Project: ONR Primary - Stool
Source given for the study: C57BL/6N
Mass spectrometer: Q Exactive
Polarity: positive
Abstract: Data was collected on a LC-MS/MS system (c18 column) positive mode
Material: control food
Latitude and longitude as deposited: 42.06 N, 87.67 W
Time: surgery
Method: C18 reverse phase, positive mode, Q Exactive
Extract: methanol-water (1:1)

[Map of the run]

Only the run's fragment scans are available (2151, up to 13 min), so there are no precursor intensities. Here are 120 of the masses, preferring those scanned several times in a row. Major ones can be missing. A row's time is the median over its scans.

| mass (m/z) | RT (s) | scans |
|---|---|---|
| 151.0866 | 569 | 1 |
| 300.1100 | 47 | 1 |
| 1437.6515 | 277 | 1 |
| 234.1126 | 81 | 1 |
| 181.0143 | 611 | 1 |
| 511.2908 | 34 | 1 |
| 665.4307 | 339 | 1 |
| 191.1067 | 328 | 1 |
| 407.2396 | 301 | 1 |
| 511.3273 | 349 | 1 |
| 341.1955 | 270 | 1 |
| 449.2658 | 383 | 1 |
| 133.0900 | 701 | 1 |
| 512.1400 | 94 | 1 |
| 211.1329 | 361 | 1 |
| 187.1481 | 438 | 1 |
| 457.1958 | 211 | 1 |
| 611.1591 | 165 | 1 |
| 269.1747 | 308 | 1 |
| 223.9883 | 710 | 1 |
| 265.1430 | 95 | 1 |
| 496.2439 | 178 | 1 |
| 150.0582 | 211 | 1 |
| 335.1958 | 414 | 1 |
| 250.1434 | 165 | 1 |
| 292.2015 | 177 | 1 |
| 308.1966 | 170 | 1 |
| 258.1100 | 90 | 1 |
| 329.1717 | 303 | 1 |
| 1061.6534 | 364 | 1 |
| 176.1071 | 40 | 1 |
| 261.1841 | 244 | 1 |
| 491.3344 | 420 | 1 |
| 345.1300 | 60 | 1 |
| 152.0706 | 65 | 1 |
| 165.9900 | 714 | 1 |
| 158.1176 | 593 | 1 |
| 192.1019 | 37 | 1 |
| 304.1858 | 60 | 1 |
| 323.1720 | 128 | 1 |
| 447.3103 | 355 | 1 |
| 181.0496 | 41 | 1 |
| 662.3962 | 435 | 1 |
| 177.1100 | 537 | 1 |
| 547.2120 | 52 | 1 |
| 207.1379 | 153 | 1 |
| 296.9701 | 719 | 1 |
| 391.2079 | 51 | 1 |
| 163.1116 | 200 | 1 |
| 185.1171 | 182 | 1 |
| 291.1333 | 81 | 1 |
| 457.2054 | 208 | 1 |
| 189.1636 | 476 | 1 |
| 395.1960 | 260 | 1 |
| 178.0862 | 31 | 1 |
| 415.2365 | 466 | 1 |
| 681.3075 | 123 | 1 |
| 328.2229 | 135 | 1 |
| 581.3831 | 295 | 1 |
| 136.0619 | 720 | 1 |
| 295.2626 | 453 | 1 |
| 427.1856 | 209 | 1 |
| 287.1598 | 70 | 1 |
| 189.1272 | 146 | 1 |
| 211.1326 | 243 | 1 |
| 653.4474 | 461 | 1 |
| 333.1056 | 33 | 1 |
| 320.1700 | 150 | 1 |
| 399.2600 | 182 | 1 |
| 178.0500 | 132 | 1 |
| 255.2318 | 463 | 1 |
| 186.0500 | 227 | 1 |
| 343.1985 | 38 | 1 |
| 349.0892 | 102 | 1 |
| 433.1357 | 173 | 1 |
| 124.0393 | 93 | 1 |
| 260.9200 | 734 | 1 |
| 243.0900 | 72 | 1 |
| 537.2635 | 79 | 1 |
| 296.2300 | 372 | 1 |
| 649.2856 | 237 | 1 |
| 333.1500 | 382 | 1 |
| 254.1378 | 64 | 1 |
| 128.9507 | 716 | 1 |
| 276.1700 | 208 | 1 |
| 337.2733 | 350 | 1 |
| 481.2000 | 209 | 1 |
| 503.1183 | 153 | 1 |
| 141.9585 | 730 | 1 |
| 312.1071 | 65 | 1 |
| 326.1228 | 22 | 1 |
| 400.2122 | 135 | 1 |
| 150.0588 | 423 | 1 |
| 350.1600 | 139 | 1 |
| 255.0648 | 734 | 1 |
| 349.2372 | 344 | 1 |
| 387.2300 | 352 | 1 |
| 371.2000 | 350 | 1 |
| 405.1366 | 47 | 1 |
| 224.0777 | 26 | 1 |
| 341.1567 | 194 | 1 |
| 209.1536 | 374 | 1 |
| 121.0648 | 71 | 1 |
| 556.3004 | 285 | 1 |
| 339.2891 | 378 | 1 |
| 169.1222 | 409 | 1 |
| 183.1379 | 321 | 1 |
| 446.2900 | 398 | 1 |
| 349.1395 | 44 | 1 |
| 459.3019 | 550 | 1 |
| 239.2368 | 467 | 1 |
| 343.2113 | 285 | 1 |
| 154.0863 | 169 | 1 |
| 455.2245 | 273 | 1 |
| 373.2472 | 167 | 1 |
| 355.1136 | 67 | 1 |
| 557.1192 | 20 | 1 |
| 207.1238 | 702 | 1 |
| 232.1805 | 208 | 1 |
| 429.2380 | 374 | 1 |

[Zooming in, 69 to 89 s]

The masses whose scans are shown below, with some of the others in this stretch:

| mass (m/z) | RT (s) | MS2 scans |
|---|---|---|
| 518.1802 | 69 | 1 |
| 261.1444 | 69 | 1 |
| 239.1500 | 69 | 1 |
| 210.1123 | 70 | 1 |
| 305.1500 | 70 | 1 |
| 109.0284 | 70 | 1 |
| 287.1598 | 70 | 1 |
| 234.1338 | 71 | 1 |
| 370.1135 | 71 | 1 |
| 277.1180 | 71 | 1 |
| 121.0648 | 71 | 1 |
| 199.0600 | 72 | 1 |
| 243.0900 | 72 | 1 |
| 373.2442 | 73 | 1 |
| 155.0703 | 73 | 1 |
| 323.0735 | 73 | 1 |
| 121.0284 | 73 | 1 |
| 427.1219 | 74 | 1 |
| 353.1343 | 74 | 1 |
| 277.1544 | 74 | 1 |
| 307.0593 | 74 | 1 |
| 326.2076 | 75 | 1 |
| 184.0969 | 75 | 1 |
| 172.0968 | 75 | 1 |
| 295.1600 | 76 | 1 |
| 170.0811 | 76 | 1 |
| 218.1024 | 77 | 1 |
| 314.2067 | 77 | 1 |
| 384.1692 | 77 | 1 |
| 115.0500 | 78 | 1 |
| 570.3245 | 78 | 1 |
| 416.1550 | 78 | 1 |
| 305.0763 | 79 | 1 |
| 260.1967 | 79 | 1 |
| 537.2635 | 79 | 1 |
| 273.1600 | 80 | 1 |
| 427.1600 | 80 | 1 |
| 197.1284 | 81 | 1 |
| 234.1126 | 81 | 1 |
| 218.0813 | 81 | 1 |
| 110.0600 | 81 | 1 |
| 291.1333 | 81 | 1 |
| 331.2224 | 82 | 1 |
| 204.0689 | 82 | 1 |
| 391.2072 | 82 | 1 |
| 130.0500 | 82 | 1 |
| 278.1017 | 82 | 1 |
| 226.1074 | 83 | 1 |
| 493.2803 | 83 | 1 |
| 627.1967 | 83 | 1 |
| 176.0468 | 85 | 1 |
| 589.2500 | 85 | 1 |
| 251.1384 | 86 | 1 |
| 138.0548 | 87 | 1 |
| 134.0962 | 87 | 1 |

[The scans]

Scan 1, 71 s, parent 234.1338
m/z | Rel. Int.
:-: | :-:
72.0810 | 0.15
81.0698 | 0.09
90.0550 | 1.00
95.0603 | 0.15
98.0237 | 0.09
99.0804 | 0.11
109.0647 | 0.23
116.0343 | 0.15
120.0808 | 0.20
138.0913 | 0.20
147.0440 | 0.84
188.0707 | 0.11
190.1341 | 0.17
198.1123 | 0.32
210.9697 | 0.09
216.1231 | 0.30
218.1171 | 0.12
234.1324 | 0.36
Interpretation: Peaks explained: 216.1231 C10H18NO4+, 198.1123 C10H16NO3+, 109.0647 C7H9O+, 90.0550 C3H8NO2+. Likely formula C10H19NO5 ([M+H]+, ion C10H20NO5+).
Structure candidates for C10H19NO5 [M+H]+, most likely first: CC(O)C(C)(C)C(O)C(=O)NCCC(=O)O, p=48% | something else, p=52%

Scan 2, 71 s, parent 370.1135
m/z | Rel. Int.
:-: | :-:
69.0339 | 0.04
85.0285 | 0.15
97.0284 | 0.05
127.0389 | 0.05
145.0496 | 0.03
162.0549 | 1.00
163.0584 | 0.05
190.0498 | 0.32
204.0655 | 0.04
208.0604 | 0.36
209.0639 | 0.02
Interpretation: Fragment formulas: 208.0604 C10H10NO4+, 162.0549 C9H8NO2+. Likely formula C16H19NO9 ([M+H]+, ion C16H20NO9+).
Structure candidates for C16H19NO9 [M+H]+, most likely first: 7-hydroxy-2-oxindole-3-acetic acid beta-glucoside, O=C(O)CC1C(=O)Nc2c(OC3OC(CO)C(O)C(O)C3O)cccc21, p=15% | something else, p=85%

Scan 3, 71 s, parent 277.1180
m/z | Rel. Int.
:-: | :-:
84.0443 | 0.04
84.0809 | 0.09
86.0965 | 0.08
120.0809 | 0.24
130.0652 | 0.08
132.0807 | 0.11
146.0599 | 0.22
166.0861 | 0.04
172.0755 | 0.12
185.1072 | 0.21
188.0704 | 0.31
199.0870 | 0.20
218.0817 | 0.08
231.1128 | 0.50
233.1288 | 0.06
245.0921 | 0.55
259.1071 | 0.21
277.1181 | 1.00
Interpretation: Fragment formulas: 245.0921 C13H13N2O3+, 231.1128 C13H15N2O2+, 188.0704 C11H10NO2+. Likely formula C14H16N2O4 ([M+H]+, ion C14H17N2O4+).

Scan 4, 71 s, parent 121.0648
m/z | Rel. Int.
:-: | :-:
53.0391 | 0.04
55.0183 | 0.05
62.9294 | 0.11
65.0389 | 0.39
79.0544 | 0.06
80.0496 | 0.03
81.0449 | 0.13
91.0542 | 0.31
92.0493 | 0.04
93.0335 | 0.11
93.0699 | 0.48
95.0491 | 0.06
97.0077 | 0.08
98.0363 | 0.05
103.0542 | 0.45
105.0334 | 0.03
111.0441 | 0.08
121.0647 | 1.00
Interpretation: Fragments: 103.0542 C8H7+, 93.0699 C7H9+, 65.0389 C5H5+. Ion formula C8H9O+; adduct and structure open.

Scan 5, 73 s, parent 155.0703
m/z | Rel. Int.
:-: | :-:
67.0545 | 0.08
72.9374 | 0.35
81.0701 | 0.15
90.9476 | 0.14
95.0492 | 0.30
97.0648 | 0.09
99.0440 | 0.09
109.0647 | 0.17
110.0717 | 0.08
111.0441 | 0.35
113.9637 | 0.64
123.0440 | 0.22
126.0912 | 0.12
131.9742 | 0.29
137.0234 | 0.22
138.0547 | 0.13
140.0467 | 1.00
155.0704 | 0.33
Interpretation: Fragment formulas: 123.0440 C7H7O2+, 111.0441 C6H7O2+, 109.0647 C7H9O+, 99.0440 C5H7O2+, 95.0492 C6H7O+, 81.0701 C6H9+. Ion formula C8H11O3+; adduct and structure open. Possibly formed in the source.

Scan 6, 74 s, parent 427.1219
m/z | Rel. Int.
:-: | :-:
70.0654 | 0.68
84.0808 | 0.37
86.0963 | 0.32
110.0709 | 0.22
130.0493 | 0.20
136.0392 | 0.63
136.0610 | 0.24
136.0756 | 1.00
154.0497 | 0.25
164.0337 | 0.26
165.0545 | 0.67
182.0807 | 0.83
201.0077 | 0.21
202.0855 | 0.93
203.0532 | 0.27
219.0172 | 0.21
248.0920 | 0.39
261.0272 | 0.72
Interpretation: Small ions: 154.0497 C7H8NO3+, 136.0756 C8H10NO+, 86.0963 C5H12N+, 84.0808 C5H10N+, 70.0654 C4H8N+. Possible markers: 136.0756 (tyrosine immonium), 86.0963 (leucine or isoleucine immonium), 84.0808 (lysine or pipecolate immonium).

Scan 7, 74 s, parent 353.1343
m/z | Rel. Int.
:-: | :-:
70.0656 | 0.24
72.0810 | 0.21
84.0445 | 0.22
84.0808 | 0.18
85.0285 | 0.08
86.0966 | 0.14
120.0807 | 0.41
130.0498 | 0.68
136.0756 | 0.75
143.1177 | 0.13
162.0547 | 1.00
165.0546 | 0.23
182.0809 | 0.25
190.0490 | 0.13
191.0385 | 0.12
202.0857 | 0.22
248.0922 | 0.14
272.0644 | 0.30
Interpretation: Likely formula C16H20N2O7 ([M+H]+, ion C16H21N2O7+).
Structure candidates for C16H20N2O7 [M+H]+, most likely first: CC(=O)NC(CCC(=O)NC(Cc1ccc(O)cc1)C(=O)O)C(=O)O (in silico), p=20% | something else, p=80%

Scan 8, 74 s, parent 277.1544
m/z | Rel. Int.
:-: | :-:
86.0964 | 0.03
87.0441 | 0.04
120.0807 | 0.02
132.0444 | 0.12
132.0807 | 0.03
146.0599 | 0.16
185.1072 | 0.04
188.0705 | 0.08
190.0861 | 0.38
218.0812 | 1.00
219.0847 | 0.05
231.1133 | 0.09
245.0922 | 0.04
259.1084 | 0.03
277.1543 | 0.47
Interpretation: Peaks explained: 231.1133 C13H15N2O2+, 218.0812 C12H12NO3+, 190.0861 C11H12NO2+, 188.0705 C11H10NO2+, 146.0599 C9H8NO+, 132.0444 C8H6NO+. Tentative composition C15H21N2O3+.
Structure candidates for C15H21N2O3 [M]+, most likely first: C[N+](C)(C)CCOC(=O)CC1C(=O)Nc2ccccc21 (in silico), p=13% | something else, p=87%

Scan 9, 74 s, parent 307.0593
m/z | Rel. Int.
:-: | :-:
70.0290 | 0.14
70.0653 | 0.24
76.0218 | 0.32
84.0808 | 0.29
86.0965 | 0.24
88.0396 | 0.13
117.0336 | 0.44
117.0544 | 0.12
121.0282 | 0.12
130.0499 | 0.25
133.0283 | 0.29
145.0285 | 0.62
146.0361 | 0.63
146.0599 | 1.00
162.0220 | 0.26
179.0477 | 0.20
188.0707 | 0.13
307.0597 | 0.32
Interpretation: Ranked ion formulas (unconfirmed): C10H15N2O7S+, score 0.76. The first would be C10H14N2O7S as [M+H]+. Under C10H15N2O7S+: assigned product ions: 146.0599 C9H8NO+, 145.0285 C9H5O2+, 117.0336 C8H5O+, 76.0218 C2H6NS+.

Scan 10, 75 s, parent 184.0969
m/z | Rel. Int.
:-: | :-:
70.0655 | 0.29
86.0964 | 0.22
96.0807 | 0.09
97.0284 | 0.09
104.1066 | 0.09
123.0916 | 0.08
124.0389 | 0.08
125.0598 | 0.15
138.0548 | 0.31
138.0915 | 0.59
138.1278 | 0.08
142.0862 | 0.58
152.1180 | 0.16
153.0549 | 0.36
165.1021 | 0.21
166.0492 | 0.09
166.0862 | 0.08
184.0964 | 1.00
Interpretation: Fragments: 142.0862 C7H12NO2+, 138.0915 C8H12NO+. Likely formula C9H13NO3 ([M+H]+, ion C9H14NO3+).

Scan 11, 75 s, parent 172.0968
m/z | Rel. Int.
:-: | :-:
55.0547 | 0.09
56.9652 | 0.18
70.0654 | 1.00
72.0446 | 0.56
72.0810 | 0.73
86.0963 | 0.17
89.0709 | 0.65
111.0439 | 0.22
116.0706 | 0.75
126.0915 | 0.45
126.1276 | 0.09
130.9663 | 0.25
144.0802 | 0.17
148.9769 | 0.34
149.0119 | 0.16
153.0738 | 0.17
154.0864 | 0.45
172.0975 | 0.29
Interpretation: Assigned product ions: 154.0864 C8H12NO2+, 126.0915 C7H12NO+, 116.0706 C5H10NO2+, 72.0810 C4H10N+, 72.0446 C3H6NO+, 70.0654 C4H8N+. Likely formula C8H13NO3 ([M+H]+, ion C8H14NO3+).
Structure candidates for C8H13NO3 [M+H]+, most likely first: 1-propanoylproline, CCC(=O)N1CCCC1C(=O)O, p=14% | something else, p=86%

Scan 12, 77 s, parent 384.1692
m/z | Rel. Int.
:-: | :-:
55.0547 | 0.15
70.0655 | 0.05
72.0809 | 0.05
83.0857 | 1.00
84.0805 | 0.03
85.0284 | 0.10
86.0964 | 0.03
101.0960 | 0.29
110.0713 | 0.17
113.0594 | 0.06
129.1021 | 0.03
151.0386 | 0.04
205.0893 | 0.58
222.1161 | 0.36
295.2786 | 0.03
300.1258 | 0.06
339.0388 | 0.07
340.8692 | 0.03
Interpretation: Fragment formulas: 205.0893 C9H17O3S+, 83.0857 C6H11+. Likely formula C15H29NO8S ([M+H]+, ion C15H30NO8S+).
Structure candidates for C15H29NO8S [M+H]+, most likely first: NC(CSCCCCCCOC1OC(CO)C(O)C(O)C1O)C(=O)O (in silico), p=18% | something else, p=82%

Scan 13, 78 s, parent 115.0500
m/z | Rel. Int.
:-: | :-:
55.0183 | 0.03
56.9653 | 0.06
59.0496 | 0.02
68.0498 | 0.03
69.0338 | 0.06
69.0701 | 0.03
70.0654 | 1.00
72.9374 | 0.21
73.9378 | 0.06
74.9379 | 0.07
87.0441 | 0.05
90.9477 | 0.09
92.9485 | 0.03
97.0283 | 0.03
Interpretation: Tentative composition C4H7N2O2+. This spectrum alone may not be enough to confirm it. Some main peaks are unassigned, so the spectrum may be mixed.

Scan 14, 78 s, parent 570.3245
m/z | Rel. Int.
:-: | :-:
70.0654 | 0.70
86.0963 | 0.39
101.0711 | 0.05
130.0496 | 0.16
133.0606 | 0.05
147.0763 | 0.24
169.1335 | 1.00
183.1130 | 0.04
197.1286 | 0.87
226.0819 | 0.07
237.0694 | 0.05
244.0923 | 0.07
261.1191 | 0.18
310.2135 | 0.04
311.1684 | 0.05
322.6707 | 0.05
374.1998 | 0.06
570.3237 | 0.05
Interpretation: Assigned ions: 197.1286 C10H17N2O2+, 169.1335 C9H17N2O+, 86.0963 C5H12N+, 70.0654 C4H8N+. Likely formula C25H43N7O8 ([M+H]+, ion C25H44N7O8+). Likely class: Polypeptides.

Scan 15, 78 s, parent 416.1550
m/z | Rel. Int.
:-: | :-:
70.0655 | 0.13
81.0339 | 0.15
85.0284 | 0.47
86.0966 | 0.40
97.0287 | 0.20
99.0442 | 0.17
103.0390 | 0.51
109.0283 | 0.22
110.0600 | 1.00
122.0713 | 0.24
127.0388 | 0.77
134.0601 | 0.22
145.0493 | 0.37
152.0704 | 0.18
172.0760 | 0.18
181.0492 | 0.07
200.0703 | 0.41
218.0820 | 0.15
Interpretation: Assigned ions: 127.0388 C6H7O3+, 110.0600 C6H8NO+, 103.0390 C4H7O3+, 85.0284 C4H5O2+. Ion formula C18H26NO10+; adduct and structure open. Likely class: Saccharolipids.

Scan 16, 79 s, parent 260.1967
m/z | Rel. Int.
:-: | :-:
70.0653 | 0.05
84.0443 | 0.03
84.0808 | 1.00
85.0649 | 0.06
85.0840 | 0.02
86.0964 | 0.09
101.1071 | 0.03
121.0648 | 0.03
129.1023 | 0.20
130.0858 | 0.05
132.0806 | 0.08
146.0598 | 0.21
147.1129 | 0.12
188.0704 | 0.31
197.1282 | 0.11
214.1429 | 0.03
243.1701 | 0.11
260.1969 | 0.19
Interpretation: Neutral losses: NH3 to 243.1701. Assigned ions: 243.1701 C12H23N2O3+, 197.1282 C10H17N2O2+, 147.1129 C6H15N2O2+, 129.1023 C6H13N2O+, 86.0964 C5H12N+, 84.0808 C5H10N+. Tentatively Lysyl-Isoleucine, CCC(C)C(NC(=O)C(N)CCCCN)C(=O)O or a related isomer (C12H25N3O3, [M+H]+).

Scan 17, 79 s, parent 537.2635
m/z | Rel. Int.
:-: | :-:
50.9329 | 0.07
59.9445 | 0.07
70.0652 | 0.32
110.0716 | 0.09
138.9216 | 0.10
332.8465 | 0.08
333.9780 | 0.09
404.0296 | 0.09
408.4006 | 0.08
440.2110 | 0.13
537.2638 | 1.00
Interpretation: Tentative composition C22H38N6NaO8+. This ion alone may not settle the call.

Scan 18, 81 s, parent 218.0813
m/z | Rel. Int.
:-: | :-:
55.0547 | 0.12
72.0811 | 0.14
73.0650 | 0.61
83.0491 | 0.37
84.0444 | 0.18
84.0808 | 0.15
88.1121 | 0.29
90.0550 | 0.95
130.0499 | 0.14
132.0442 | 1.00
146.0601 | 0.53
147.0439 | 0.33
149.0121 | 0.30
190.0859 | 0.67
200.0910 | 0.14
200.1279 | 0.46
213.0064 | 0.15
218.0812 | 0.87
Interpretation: Neutral losses: CO to 190.0859. Ranked ion formulas (unconfirmed): C12H12NO3+, score 0.78. Under C12H12NO3+: assigned ions: 190.0859 C11H12NO2+, 147.0439 C9H7O2+, 146.0601 C9H8NO+, 132.0442 C8H6NO+, 84.0444 C4H6NO+, 83.0491 C5H7O+.

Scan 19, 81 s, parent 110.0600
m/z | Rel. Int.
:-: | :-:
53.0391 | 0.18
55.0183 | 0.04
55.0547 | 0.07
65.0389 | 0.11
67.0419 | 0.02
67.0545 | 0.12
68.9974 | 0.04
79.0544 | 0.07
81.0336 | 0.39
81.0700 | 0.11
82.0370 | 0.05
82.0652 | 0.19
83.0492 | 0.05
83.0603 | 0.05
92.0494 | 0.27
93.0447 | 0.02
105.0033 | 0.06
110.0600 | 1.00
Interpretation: Peaks explained: 92.0494 C6H6N+, 81.0336 C5H5O+. Ion formula C6H8NO+; adduct and structure open.

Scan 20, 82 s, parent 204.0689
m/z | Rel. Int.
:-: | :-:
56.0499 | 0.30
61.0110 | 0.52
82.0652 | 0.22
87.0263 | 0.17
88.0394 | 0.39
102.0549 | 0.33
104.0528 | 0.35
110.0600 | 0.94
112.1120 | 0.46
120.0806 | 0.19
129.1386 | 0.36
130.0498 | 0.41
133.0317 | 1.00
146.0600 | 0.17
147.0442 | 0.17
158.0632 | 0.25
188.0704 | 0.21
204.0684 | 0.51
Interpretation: Peaks explained: 133.0317 C5H9O2S+, 130.0498 C5H8NO3+, 112.1120 C7H14N+, 110.0600 C6H8NO+, 88.0394 C3H6NO2+, 61.0110 C2H5S+. Tentative composition C8H14NO3S+. Likely class: Carboxylic acids and derivatives.

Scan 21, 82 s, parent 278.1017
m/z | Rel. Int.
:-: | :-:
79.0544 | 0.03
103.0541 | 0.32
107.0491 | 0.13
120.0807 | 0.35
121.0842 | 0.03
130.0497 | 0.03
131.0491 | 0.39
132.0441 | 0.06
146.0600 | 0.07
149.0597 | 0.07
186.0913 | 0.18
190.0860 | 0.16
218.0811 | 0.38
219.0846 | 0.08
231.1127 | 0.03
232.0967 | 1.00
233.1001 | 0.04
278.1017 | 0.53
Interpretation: Assigned ions: 232.0967 C13H14NO3+, 218.0811 C12H12NO3+, 131.0491 C9H7O+. Likely formula C14H15NO5 ([M+H]+, ion C14H16NO5+). Likely class: Carboxylic acids and derivatives.
Structure candidates, most likely first: O=C(O)C1CCC(=O)N1C(Cc1ccccc1)C(=O)O as [M+H]+ (in silico), p=15% | O=C(O)C1CC(=O)N(C(Cc2ccccc2)C(=O)O)C1 as [M+H]+, p=8% | 2-[[(1R)-1-carboxy-2-phenylethyl]amino]pentanedioic acid, O=C(O)CCC(NC(Cc1ccccc1)C(=O)O)C(=O)O as [M+H-H2O]+, p=3% | something else, p=74%

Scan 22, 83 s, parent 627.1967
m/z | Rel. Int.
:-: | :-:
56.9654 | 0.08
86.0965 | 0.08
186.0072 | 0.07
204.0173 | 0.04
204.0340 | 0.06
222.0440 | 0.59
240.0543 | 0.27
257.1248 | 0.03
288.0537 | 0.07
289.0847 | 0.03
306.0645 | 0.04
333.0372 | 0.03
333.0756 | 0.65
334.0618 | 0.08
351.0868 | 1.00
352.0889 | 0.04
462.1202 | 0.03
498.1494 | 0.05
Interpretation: Fragment formulas: 240.0543 C7H14NO6S+, 222.0440 C7H12NO5S+, 186.0072 C3H8NO6S+, 86.0965 C5H12N+. Best formula C32H32F2N2O7S as [M+H]+; not identified further.

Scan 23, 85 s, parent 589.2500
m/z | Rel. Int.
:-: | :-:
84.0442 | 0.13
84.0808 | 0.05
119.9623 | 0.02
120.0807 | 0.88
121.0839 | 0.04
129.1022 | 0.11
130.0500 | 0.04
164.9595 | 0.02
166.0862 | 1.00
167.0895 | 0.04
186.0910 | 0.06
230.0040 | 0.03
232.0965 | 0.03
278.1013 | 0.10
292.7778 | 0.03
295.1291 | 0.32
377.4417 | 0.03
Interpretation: Assigned ions: 295.1291 C14H19N2O5+, 166.0862 C9H12NO2+, 120.0807 C8H10N+. Ion formula C28H37N4O10+; adduct and structure open.

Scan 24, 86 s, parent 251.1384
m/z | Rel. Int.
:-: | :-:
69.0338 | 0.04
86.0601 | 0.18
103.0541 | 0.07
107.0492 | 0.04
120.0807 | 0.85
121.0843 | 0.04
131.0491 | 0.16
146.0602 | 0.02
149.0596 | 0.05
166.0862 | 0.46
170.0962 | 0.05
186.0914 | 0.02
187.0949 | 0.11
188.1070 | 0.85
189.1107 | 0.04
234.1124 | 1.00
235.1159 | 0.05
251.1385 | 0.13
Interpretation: Fragments: 234.1124 C13H16NO3+, 188.1070 C12H14NO+, 120.0807 C8H10N+. Likely formula C13H18N2O3 ([M+H]+, ion C13H19N2O3+). Likely class: Carboxylic acids and derivatives.
Structure candidates for C13H18N2O3 [M+H]+, most likely first: 2-(4-aminobutanoylamino)-3-phenylpropanoic acid, NCCCC(=O)NC(Cc1ccccc1)C(=O)O (in silico), p=21% | something else, p=79%

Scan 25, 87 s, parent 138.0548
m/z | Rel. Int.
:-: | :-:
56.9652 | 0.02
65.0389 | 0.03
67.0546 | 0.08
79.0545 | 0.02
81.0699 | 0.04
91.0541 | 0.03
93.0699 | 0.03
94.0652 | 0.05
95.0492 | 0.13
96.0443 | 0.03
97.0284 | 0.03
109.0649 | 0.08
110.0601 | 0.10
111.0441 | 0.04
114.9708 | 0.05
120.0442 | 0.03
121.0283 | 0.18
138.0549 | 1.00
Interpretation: Fragments: 121.0283 C7H5O2+, 110.0601 C6H8NO+, 95.0492 C6H7O+. Ion formula C7H8NO2+; adduct and structure open.

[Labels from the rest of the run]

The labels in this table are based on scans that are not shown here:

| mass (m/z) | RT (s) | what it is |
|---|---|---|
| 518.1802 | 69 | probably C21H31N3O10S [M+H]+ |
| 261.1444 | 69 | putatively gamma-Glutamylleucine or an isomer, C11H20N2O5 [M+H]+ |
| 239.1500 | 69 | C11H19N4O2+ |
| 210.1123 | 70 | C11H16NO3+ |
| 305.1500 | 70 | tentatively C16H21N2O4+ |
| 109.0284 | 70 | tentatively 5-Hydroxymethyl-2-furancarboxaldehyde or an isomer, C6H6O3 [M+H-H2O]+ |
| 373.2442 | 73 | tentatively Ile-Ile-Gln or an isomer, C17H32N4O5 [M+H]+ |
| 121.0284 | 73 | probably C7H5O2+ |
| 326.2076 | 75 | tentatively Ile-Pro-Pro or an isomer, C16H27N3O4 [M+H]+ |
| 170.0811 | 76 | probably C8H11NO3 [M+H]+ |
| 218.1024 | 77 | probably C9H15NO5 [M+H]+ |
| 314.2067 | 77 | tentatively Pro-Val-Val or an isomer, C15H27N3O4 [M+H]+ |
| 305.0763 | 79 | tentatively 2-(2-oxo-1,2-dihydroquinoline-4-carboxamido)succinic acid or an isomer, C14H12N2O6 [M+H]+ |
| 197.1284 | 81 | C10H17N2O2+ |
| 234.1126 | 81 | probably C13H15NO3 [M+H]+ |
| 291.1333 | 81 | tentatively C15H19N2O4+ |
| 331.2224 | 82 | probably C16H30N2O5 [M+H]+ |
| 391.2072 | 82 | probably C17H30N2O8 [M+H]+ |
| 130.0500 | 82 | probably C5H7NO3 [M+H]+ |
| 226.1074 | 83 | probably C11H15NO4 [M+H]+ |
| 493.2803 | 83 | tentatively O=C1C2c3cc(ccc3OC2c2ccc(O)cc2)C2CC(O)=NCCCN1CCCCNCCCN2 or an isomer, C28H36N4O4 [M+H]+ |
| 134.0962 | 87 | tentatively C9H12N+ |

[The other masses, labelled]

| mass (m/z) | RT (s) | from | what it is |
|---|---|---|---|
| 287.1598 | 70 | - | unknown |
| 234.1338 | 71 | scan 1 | probably C10H19NO5 [M+H]+ |
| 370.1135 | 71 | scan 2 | probably C16H19NO9 [M+H]+ |
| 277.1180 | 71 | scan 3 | probably C14H16N2O4 [M+H]+ |
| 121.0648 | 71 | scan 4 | C8H9O+ |
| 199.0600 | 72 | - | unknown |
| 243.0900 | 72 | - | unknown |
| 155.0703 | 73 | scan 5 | C8H11O3+ |
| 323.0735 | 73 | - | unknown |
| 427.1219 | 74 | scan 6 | unknown |
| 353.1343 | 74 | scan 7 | probably C16H20N2O7 [M+H]+ |
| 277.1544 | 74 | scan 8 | tentatively C15H21N2O3+ |
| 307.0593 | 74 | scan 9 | unknown |
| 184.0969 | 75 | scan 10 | probably C9H13NO3 [M+H]+ |
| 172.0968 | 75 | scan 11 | probably C8H13NO3 [M+H]+ |
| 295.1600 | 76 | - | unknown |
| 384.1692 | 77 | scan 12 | probably C15H29NO8S [M+H]+ |
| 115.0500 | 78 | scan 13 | tentatively C4H7N2O2+ (the spectrum may be mixed) |
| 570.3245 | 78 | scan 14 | probably C25H43N7O8 [M+H]+ |
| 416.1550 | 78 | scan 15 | C18H26NO10+ |
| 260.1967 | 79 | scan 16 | tentatively Lysyl-Isoleucine or an isomer, C12H25N3O3 [M+H]+ |
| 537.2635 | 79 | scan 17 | tentatively C22H38N6NaO8+ |
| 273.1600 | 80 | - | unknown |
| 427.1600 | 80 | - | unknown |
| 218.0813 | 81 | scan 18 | unknown |
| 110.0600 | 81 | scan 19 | C6H8NO+ |
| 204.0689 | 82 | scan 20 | tentatively C8H14NO3S+ |
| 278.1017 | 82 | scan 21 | probably C14H15NO5 [M+H]+ |
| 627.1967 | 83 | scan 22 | probably C32H32F2N2O7S [M+H]+ |
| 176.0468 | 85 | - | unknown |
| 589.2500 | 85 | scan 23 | C28H37N4O10+ |
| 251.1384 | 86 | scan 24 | probably C13H18N2O3 [M+H]+ |
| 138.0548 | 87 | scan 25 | C7H8NO2+ |